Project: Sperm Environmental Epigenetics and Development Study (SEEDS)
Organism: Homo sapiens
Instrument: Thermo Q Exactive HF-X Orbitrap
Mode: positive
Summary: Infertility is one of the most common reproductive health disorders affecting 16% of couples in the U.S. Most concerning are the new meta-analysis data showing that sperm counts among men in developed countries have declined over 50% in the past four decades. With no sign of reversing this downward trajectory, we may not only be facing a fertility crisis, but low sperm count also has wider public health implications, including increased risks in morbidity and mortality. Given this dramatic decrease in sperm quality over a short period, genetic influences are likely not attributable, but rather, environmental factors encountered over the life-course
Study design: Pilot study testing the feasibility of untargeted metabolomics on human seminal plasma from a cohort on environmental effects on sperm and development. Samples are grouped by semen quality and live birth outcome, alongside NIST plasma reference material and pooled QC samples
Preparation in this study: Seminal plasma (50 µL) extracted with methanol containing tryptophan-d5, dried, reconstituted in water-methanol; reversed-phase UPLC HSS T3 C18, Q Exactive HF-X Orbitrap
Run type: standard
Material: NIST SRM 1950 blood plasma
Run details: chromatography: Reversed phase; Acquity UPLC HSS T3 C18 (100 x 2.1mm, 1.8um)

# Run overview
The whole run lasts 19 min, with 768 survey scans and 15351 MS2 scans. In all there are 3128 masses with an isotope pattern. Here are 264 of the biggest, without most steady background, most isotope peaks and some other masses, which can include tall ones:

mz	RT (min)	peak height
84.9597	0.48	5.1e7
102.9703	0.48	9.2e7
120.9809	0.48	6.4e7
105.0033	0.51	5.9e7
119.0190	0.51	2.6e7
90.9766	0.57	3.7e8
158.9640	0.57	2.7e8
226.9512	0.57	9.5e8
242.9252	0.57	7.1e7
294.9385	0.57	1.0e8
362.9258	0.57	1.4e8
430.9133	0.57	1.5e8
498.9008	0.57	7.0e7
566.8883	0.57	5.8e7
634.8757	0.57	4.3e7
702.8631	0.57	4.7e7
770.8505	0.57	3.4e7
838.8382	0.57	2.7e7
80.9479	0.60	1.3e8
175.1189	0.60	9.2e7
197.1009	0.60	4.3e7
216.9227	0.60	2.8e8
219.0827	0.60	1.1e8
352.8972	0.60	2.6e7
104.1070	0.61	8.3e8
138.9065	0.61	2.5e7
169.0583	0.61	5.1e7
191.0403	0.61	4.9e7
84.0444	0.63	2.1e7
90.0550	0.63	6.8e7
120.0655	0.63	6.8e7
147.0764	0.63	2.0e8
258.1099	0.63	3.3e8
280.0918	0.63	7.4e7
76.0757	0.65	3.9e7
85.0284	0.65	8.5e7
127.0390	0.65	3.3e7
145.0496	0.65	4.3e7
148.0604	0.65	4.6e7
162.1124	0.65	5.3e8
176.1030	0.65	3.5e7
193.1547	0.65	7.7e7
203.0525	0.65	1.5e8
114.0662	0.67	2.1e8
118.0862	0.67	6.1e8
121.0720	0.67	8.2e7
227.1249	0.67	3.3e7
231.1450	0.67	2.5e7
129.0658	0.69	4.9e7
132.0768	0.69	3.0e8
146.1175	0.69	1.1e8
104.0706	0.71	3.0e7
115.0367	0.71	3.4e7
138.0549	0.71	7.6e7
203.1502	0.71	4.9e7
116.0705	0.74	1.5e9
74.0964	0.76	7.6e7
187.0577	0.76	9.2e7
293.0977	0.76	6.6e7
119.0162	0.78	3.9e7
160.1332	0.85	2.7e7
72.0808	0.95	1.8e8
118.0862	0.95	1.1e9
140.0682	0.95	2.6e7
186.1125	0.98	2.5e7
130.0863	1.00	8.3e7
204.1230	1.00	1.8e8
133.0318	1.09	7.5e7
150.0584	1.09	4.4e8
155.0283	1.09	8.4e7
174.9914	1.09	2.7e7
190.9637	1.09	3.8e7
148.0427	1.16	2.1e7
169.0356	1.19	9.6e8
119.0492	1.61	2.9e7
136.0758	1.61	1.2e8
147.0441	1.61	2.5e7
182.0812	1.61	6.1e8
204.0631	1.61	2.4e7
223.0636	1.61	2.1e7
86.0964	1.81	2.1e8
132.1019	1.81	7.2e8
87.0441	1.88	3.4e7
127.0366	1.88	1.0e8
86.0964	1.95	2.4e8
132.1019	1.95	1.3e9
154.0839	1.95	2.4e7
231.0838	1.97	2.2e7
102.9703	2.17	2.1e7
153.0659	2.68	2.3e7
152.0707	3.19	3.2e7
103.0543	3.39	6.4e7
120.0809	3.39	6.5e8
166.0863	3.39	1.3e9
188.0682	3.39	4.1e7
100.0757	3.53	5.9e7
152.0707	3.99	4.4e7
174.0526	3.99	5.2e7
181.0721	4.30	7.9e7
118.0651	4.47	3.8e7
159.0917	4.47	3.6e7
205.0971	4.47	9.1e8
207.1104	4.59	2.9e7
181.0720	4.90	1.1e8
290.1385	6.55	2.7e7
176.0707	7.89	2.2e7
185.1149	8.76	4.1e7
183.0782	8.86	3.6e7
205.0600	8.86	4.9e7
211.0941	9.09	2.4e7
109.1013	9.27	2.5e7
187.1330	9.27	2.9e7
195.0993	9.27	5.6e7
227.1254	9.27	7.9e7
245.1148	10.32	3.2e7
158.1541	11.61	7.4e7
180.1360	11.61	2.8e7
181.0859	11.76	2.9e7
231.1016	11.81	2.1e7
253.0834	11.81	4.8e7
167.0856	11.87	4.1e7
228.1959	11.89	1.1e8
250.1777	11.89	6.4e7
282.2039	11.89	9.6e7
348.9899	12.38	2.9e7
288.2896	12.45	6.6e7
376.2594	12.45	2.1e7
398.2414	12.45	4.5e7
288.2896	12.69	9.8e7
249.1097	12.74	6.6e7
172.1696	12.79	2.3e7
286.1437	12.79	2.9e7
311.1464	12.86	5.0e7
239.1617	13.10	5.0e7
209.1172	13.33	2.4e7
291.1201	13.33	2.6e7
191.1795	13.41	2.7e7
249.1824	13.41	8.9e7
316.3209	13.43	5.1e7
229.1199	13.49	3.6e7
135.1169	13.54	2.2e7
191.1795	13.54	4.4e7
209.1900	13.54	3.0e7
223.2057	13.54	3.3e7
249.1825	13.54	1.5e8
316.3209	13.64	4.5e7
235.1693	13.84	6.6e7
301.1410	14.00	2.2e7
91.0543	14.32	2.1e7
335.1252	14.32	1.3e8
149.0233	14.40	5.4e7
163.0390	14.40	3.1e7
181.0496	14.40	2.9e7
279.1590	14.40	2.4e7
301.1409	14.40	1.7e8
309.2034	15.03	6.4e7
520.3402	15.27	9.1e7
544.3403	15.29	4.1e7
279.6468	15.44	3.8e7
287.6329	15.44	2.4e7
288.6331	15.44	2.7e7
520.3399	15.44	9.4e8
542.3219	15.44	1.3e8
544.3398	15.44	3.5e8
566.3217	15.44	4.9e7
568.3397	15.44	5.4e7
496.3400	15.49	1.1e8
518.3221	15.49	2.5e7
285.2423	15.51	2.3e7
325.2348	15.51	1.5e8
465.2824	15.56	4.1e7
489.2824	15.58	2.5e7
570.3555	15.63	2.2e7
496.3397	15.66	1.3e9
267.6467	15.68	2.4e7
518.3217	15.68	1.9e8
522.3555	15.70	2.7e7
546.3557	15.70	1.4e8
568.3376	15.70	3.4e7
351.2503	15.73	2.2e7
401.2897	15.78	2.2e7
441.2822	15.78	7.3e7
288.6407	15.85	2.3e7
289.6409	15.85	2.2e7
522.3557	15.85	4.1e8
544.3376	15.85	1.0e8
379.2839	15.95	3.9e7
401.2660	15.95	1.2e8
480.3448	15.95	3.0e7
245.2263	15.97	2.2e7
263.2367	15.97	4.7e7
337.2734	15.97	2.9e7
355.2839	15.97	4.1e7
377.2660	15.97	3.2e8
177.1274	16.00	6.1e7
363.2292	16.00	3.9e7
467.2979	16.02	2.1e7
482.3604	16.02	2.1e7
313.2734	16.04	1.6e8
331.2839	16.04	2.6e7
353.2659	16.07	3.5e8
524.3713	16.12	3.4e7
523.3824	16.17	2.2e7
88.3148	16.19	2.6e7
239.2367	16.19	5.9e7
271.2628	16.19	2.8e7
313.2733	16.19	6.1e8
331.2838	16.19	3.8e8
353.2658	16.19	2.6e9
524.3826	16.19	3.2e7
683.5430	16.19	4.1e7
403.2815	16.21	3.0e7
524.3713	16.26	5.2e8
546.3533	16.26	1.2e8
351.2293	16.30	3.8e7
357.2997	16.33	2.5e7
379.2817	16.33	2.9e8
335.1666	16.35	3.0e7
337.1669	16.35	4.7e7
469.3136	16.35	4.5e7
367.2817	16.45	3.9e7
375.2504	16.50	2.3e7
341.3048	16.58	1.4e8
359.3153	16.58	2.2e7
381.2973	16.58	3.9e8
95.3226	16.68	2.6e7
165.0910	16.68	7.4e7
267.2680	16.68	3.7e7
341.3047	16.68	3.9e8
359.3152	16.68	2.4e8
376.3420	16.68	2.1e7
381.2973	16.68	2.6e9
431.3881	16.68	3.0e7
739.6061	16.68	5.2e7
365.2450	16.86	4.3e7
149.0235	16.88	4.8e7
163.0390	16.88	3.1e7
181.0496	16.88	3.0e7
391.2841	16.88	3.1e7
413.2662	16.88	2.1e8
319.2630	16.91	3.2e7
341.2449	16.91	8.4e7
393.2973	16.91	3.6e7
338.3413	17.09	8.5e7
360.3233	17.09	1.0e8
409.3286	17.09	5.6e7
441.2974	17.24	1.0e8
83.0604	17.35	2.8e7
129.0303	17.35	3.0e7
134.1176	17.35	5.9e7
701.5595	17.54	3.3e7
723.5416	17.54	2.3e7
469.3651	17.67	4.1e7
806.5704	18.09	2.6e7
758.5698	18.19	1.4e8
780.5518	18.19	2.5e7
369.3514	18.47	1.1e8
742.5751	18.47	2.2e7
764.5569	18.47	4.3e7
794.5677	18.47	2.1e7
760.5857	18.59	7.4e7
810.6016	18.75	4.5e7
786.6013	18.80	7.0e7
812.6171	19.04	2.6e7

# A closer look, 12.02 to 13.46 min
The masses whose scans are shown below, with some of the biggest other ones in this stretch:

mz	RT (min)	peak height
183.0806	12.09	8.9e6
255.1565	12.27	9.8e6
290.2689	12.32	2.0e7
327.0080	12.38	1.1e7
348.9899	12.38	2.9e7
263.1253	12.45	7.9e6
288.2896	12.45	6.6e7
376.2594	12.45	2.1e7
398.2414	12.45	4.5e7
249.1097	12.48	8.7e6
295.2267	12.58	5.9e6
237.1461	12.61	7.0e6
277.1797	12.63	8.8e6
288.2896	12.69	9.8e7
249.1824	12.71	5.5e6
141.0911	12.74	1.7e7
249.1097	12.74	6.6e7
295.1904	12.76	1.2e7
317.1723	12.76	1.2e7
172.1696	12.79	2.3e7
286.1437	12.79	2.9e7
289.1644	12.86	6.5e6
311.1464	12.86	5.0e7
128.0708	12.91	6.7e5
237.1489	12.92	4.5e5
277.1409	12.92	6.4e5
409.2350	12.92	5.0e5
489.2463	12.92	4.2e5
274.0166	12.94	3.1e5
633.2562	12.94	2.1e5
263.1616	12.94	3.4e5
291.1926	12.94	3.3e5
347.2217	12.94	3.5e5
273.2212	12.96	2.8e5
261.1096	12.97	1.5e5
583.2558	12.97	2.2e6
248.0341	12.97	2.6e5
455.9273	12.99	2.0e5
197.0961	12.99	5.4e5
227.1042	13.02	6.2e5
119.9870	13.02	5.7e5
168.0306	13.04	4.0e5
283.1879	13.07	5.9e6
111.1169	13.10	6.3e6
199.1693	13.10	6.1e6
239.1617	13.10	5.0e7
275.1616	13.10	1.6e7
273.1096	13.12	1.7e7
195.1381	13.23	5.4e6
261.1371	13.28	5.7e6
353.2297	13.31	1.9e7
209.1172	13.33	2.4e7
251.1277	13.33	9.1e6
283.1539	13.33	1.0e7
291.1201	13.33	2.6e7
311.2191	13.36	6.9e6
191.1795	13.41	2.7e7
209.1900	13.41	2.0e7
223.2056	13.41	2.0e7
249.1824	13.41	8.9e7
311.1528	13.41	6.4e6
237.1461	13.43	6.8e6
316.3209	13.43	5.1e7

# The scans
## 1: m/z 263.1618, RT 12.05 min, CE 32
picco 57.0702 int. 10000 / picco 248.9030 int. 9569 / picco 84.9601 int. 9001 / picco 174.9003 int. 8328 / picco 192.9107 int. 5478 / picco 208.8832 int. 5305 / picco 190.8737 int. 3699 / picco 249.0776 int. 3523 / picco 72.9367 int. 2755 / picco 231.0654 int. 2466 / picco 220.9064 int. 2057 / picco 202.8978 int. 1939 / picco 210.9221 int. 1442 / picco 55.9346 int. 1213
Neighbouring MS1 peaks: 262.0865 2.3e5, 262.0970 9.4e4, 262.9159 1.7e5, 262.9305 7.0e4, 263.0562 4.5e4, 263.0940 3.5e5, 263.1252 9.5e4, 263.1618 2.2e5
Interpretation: Likely inorganic or metal-containing ion. The spectrum may be mixed.

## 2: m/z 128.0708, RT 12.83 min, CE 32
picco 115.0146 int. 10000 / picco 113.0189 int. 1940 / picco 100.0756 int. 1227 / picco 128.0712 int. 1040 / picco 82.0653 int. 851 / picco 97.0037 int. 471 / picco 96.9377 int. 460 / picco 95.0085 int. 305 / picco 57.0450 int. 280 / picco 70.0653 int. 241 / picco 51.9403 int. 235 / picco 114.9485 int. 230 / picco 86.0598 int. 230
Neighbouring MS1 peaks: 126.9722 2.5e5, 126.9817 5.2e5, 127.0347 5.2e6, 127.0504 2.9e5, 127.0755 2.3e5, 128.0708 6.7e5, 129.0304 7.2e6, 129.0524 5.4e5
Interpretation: Ion formula C6H10NO2+; adduct and structure open. This scan alone may not settle the call. Some main peaks are unassigned, so the spectrum may be mixed. The spectrum may be mixed.

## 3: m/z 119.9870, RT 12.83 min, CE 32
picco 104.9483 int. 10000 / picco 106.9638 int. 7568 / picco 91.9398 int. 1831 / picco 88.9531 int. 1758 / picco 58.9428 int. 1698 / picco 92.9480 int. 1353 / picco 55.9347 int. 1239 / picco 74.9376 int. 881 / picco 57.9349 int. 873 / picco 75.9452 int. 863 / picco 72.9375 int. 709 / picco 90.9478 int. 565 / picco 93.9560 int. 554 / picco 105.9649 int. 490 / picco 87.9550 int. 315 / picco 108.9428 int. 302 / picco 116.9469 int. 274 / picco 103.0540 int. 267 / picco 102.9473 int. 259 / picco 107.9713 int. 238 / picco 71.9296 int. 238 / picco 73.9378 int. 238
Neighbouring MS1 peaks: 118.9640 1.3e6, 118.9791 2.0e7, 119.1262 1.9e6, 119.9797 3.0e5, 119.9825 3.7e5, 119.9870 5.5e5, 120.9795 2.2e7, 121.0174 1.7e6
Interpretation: Likely inorganic or metal-containing ion. The spectrum may be mixed.

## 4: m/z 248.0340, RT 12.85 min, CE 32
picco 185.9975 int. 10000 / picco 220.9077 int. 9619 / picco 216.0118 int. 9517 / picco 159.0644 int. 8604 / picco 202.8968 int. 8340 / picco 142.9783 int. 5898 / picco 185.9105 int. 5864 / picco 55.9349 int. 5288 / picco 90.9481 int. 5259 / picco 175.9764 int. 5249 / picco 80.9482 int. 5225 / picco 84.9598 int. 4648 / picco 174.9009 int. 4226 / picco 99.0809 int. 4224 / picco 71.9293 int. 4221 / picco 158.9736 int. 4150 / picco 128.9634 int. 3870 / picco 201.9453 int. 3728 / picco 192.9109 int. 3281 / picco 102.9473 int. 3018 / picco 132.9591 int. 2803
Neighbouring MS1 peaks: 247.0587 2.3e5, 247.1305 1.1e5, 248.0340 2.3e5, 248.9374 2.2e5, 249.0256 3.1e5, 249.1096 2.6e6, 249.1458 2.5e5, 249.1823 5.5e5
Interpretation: Likely inorganic or metal-containing ion.

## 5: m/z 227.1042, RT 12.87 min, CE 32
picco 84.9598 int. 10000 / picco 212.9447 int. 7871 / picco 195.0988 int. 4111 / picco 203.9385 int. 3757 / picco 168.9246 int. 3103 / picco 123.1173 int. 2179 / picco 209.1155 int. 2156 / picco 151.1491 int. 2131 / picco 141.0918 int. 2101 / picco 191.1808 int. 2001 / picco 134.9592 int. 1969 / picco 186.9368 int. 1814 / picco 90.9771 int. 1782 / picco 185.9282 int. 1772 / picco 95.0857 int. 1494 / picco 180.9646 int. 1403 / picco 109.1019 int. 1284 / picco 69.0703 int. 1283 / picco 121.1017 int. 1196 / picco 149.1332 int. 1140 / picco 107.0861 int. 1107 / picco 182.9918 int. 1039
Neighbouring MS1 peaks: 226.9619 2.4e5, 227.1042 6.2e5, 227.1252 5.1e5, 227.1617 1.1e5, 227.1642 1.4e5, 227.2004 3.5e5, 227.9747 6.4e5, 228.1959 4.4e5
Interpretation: Small ions: 123.1173 C9H15+, 121.1017 C9H13+, 107.0861 C8H11+, 95.0857 C7H11+, 69.0703 C5H9+. No formula scored well. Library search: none. The spectrum may be mixed.

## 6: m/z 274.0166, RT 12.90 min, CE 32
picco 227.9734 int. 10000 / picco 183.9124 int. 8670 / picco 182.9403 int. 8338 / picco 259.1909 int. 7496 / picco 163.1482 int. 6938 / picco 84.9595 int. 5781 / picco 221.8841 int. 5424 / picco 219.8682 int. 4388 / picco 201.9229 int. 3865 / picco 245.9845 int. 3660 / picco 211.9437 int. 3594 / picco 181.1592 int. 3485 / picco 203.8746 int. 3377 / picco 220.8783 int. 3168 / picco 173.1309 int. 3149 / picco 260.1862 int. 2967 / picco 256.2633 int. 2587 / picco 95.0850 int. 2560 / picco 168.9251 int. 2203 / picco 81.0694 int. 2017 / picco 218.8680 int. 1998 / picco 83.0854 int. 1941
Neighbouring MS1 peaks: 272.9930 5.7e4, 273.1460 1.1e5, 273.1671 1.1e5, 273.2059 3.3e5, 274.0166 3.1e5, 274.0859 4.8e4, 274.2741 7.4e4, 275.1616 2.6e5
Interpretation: Likely inorganic or metal-containing ion. This scan alone may not settle the call.

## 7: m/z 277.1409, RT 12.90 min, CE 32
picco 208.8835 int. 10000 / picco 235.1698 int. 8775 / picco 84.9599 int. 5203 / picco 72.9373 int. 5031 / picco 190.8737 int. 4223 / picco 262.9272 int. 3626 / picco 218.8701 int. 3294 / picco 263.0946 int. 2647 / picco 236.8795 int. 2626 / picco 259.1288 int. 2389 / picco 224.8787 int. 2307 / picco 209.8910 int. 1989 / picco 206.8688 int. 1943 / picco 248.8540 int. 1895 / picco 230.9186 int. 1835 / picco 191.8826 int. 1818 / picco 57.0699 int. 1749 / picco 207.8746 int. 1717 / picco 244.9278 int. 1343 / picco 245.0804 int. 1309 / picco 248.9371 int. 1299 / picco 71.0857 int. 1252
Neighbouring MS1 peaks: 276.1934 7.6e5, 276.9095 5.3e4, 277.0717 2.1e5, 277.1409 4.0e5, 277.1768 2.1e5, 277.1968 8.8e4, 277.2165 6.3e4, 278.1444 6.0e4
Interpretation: Likely inorganic or metal-containing ion. The spectrum may be mixed.

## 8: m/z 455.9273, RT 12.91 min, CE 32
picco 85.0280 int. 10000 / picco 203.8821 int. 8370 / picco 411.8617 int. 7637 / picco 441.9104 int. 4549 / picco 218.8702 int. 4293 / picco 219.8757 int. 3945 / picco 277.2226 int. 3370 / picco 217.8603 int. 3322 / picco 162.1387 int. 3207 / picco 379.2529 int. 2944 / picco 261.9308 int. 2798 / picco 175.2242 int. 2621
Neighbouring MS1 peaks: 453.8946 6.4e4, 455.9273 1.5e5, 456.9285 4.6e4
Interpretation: Likely inorganic or metal-containing ion.

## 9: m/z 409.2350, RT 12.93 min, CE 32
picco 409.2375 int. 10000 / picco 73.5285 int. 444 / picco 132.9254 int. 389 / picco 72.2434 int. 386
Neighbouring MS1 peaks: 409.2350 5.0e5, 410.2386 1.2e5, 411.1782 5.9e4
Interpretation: Ion formula C24H34NaO4+; adduct and structure open. This ion alone may not settle the call.

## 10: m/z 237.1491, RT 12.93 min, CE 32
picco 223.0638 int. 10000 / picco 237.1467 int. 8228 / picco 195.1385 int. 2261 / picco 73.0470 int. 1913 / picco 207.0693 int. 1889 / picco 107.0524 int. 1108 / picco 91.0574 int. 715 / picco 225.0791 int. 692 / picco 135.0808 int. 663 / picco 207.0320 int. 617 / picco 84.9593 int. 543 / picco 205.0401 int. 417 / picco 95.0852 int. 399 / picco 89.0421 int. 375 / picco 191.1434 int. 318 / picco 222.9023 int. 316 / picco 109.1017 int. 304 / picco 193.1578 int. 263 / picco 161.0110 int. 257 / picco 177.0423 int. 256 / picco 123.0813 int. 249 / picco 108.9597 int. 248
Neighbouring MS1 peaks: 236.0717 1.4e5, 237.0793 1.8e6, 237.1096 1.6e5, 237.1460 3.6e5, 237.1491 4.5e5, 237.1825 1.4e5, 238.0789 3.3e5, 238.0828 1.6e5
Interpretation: Likely siloxane background ion. The spectrum may be mixed.

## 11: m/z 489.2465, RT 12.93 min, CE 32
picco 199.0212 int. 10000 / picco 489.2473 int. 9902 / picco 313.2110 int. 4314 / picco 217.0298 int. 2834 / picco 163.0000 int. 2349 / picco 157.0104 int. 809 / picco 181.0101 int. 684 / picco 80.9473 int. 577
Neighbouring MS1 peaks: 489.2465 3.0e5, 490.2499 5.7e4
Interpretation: [M+Na]+ of C25H38O8; probably Androsterone glucuronide, CC12CCC3C(CCC4CC(OC5OC(C(=O)O)C(O)C(O)C5O)CCC43C)C1CCC2=O or a near isomer.
Peaks: 157.0104 = C4H6NaO5+ | 163.0000 = C6H4NaO4+ | 181.0101 = C6H6NaO5+ | 199.0212 = C6H8NaO6+ | 489.2473 = C25H38NaO8+ (precursor)

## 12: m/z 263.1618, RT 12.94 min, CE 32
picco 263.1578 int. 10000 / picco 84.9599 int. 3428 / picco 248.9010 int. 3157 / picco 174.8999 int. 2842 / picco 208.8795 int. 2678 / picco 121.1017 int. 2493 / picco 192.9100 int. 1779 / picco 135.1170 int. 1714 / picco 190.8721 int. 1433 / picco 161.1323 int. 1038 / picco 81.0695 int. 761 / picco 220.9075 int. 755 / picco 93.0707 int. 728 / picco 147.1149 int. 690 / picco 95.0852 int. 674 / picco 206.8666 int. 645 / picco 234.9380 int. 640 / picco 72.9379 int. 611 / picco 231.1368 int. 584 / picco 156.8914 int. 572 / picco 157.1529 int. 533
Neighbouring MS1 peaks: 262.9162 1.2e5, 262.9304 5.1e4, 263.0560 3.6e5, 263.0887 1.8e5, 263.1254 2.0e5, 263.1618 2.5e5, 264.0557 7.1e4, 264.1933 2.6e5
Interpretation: Likely inorganic or metal-containing ion. This scan alone may not settle the call. The spectrum may be mixed.

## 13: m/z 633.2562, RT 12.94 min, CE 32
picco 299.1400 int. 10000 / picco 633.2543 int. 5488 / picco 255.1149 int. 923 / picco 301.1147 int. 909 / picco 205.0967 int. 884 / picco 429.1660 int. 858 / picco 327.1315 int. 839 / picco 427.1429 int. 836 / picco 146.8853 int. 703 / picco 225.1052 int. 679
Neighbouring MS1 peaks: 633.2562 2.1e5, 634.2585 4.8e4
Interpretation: Best ion formula, uncertain: C33H37N4O9+. The call may need more than this one scan.
Peaks: 205.0967 = C11H13N2O2+ | 299.1400 = C17H19N2O3+ | 301.1147 = C11H17N4O6+ | 429.1660 = C22H25N2O7+ | 633.2543 = C33H37N4O9+ (precursor)

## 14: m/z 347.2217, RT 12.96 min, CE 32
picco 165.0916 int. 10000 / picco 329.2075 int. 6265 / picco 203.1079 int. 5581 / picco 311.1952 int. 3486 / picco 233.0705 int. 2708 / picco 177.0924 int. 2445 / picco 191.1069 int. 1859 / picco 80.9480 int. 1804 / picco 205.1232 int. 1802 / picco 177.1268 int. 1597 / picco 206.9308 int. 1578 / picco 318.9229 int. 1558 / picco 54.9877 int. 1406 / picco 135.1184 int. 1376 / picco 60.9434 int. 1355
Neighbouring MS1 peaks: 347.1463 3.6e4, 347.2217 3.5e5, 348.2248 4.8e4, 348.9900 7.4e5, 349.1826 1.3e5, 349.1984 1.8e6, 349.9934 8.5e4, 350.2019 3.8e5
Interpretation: Ion formula C21H31O4+; adduct and structure open.

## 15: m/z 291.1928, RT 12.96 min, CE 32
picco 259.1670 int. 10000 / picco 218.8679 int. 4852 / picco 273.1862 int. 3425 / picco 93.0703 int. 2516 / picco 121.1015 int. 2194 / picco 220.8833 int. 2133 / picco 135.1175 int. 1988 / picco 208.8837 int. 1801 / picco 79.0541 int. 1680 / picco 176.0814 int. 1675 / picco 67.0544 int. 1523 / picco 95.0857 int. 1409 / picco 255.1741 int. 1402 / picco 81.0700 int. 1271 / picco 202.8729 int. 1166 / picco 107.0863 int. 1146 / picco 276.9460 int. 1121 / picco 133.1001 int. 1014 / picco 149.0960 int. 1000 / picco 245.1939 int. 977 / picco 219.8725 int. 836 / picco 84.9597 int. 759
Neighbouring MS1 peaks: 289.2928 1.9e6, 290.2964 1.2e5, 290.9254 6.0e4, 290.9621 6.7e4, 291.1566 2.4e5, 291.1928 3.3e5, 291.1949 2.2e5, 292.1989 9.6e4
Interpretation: Mass differences fit CH4O to 259.1670. Small ions: 135.1175 C10H15+, 121.1015 C9H13+, 95.0857 C7H11+, 93.0703 C7H9+, 81.0700 C6H9+, 79.0541 C6H7+, 67.0544 C5H7+. No formula scored well. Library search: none. The spectrum may be mixed.

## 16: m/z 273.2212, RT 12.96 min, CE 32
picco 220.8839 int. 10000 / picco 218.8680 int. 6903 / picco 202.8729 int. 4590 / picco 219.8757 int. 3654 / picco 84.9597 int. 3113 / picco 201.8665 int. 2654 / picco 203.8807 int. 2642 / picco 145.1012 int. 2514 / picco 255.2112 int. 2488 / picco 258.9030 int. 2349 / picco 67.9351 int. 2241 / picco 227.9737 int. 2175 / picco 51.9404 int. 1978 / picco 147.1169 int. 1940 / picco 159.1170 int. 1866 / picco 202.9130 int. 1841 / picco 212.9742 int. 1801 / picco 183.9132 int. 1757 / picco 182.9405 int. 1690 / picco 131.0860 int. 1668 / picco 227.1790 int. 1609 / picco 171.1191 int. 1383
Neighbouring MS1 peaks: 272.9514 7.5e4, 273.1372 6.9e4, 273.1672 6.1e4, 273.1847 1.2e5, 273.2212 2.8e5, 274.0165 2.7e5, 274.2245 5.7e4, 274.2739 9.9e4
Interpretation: Likely inorganic or metal-containing ion. The spectrum may be mixed.

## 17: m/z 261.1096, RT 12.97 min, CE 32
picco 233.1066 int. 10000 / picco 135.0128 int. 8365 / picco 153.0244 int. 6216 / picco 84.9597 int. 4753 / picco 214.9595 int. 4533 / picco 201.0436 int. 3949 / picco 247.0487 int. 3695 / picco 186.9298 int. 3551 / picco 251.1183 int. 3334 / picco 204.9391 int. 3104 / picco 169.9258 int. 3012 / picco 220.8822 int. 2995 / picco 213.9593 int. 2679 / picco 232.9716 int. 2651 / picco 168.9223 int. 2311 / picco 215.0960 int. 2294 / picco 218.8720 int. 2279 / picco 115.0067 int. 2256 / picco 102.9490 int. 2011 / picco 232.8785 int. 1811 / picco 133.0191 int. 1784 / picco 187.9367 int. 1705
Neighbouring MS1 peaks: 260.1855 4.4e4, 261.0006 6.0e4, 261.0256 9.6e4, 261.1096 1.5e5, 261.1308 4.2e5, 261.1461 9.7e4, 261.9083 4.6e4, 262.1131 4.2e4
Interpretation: Ion formula C13H18NaO4+; adduct and structure open. This ion alone may not settle the call. The spectrum may be mixed.

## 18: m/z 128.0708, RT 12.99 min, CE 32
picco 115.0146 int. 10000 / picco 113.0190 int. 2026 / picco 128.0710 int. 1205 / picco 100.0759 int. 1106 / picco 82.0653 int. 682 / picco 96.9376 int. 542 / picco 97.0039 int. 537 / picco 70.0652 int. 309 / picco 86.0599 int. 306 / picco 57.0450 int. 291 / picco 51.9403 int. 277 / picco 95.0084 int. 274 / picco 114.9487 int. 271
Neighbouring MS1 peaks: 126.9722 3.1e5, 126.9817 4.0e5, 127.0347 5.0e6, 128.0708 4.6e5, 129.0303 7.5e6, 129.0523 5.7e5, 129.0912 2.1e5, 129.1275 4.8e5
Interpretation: Ion formula C6H10NO2+; adduct and structure open. This scan alone may not settle the call. Some main peaks are unassigned, so the spectrum may be mixed. The spectrum may be mixed.

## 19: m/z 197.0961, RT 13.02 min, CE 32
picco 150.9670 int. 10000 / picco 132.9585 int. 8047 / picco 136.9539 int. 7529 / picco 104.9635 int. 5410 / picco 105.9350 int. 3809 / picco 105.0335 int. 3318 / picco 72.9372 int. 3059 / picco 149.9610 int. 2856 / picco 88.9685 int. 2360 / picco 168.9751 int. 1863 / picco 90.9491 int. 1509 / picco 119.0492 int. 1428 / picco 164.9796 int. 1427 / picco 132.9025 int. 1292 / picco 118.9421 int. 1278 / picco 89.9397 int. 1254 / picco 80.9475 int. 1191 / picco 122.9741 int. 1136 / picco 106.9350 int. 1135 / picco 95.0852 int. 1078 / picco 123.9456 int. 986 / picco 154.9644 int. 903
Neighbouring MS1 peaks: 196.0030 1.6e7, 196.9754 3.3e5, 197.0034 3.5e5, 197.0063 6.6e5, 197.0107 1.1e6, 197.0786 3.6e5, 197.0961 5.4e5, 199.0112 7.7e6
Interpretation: Best ion formula, uncertain: C14H13O+. Possibly formed in the source. Some main peaks are unassigned, so the spectrum may be mixed. The spectrum may be mixed.

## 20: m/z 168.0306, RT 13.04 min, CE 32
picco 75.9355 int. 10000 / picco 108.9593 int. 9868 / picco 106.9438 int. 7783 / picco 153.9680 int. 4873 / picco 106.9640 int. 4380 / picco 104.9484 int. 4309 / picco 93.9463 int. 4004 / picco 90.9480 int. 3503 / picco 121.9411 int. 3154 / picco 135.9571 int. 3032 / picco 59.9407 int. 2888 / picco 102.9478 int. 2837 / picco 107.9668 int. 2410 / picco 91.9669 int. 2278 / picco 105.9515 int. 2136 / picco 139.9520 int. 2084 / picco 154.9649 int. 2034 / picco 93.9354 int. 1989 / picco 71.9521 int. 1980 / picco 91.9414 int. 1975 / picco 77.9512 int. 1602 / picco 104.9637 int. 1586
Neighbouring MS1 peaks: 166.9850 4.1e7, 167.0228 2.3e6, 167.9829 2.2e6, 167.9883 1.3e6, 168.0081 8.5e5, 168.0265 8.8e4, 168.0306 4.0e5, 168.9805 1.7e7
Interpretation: Likely inorganic or metal-containing ion. The spectrum may be mixed.

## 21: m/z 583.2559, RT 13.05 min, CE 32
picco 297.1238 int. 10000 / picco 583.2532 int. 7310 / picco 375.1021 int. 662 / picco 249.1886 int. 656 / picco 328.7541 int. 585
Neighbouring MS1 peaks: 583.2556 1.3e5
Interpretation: Ion formula C33H35N4O6+; adduct and structure open.
Peaks: 297.1238 = C17H17N2O3+ | 375.1021 = C26H15O3+ | 583.2532 = C33H35N4O6+ (precursor)

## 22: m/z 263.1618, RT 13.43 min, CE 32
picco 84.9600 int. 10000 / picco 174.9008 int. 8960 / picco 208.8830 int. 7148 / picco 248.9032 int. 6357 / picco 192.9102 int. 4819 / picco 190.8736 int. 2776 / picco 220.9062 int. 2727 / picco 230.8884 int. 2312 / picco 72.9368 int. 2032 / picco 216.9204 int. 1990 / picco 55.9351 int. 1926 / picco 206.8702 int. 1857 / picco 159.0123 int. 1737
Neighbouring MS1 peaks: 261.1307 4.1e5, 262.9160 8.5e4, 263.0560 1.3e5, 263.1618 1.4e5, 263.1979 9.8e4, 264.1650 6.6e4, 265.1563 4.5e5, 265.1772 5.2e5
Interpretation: Likely inorganic or metal-containing ion. The spectrum may be mixed.

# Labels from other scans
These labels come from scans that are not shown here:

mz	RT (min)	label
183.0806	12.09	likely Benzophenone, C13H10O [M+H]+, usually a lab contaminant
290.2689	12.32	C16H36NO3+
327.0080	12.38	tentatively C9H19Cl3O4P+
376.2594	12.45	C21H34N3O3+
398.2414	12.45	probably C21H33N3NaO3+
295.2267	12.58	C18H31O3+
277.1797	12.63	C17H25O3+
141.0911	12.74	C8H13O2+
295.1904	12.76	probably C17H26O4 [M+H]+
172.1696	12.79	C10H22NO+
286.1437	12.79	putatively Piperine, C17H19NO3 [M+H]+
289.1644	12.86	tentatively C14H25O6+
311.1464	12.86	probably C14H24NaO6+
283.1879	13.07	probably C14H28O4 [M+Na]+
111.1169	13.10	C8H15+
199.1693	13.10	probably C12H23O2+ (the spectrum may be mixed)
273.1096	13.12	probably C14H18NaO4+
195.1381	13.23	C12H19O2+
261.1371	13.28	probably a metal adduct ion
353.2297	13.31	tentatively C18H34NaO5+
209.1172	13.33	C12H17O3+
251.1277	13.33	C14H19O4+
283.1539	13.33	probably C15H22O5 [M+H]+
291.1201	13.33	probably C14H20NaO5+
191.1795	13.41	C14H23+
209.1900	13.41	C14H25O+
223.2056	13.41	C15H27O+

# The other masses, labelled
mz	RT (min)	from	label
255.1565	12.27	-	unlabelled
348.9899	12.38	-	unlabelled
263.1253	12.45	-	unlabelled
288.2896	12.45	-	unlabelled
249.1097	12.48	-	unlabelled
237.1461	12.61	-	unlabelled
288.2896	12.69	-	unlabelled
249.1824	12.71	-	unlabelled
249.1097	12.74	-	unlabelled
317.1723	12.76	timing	probably [M+Na]+ of the molecule that gives 295.1904 (C17H26O4)
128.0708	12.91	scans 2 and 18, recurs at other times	probably C6H10NO2+ (the spectrum may be mixed) (perhaps background, or a peak's tail)
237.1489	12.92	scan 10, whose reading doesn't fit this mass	unlabelled
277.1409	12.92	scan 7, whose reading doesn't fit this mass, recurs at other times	unlabelled (perhaps background, or a peak's tail)
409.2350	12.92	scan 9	probably C24H34NaO4+
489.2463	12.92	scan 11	likely Androsterone glucuronide or an isomer, C25H38O8 [M+Na]+
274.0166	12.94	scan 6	probably an inorganic or metal-containing ion
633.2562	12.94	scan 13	tentatively C33H37N4O9+
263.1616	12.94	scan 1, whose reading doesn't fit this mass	unlabelled
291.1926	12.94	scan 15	unlabelled
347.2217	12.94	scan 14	probably C21H31O4+
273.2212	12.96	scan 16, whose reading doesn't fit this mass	unlabelled
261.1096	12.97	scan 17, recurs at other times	probably C13H18NaO4+ (the spectrum may be mixed) (perhaps background, or a peak's tail)
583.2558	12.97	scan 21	C33H35N4O6+
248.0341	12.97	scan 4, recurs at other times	probably an inorganic or metal-containing ion (perhaps background, or a peak's tail)
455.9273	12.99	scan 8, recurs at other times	probably an inorganic or metal-containing ion (perhaps background, or a peak's tail)
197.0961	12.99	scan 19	tentatively C14H13O+ (the spectrum may be mixed)
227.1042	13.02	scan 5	unlabelled
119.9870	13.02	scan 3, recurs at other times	probably an inorganic or metal-containing ion (perhaps background, or a peak's tail)
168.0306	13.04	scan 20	probably an inorganic or metal-containing ion
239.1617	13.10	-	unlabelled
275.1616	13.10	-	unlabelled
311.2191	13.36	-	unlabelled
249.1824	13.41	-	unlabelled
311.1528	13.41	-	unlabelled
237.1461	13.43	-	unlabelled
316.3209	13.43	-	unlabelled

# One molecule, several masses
- At 12.76 min, 2 masses probably come from one molecule, C17H26O4: 295.1904 [M+H]+ and 317.1723 [M+Na]+.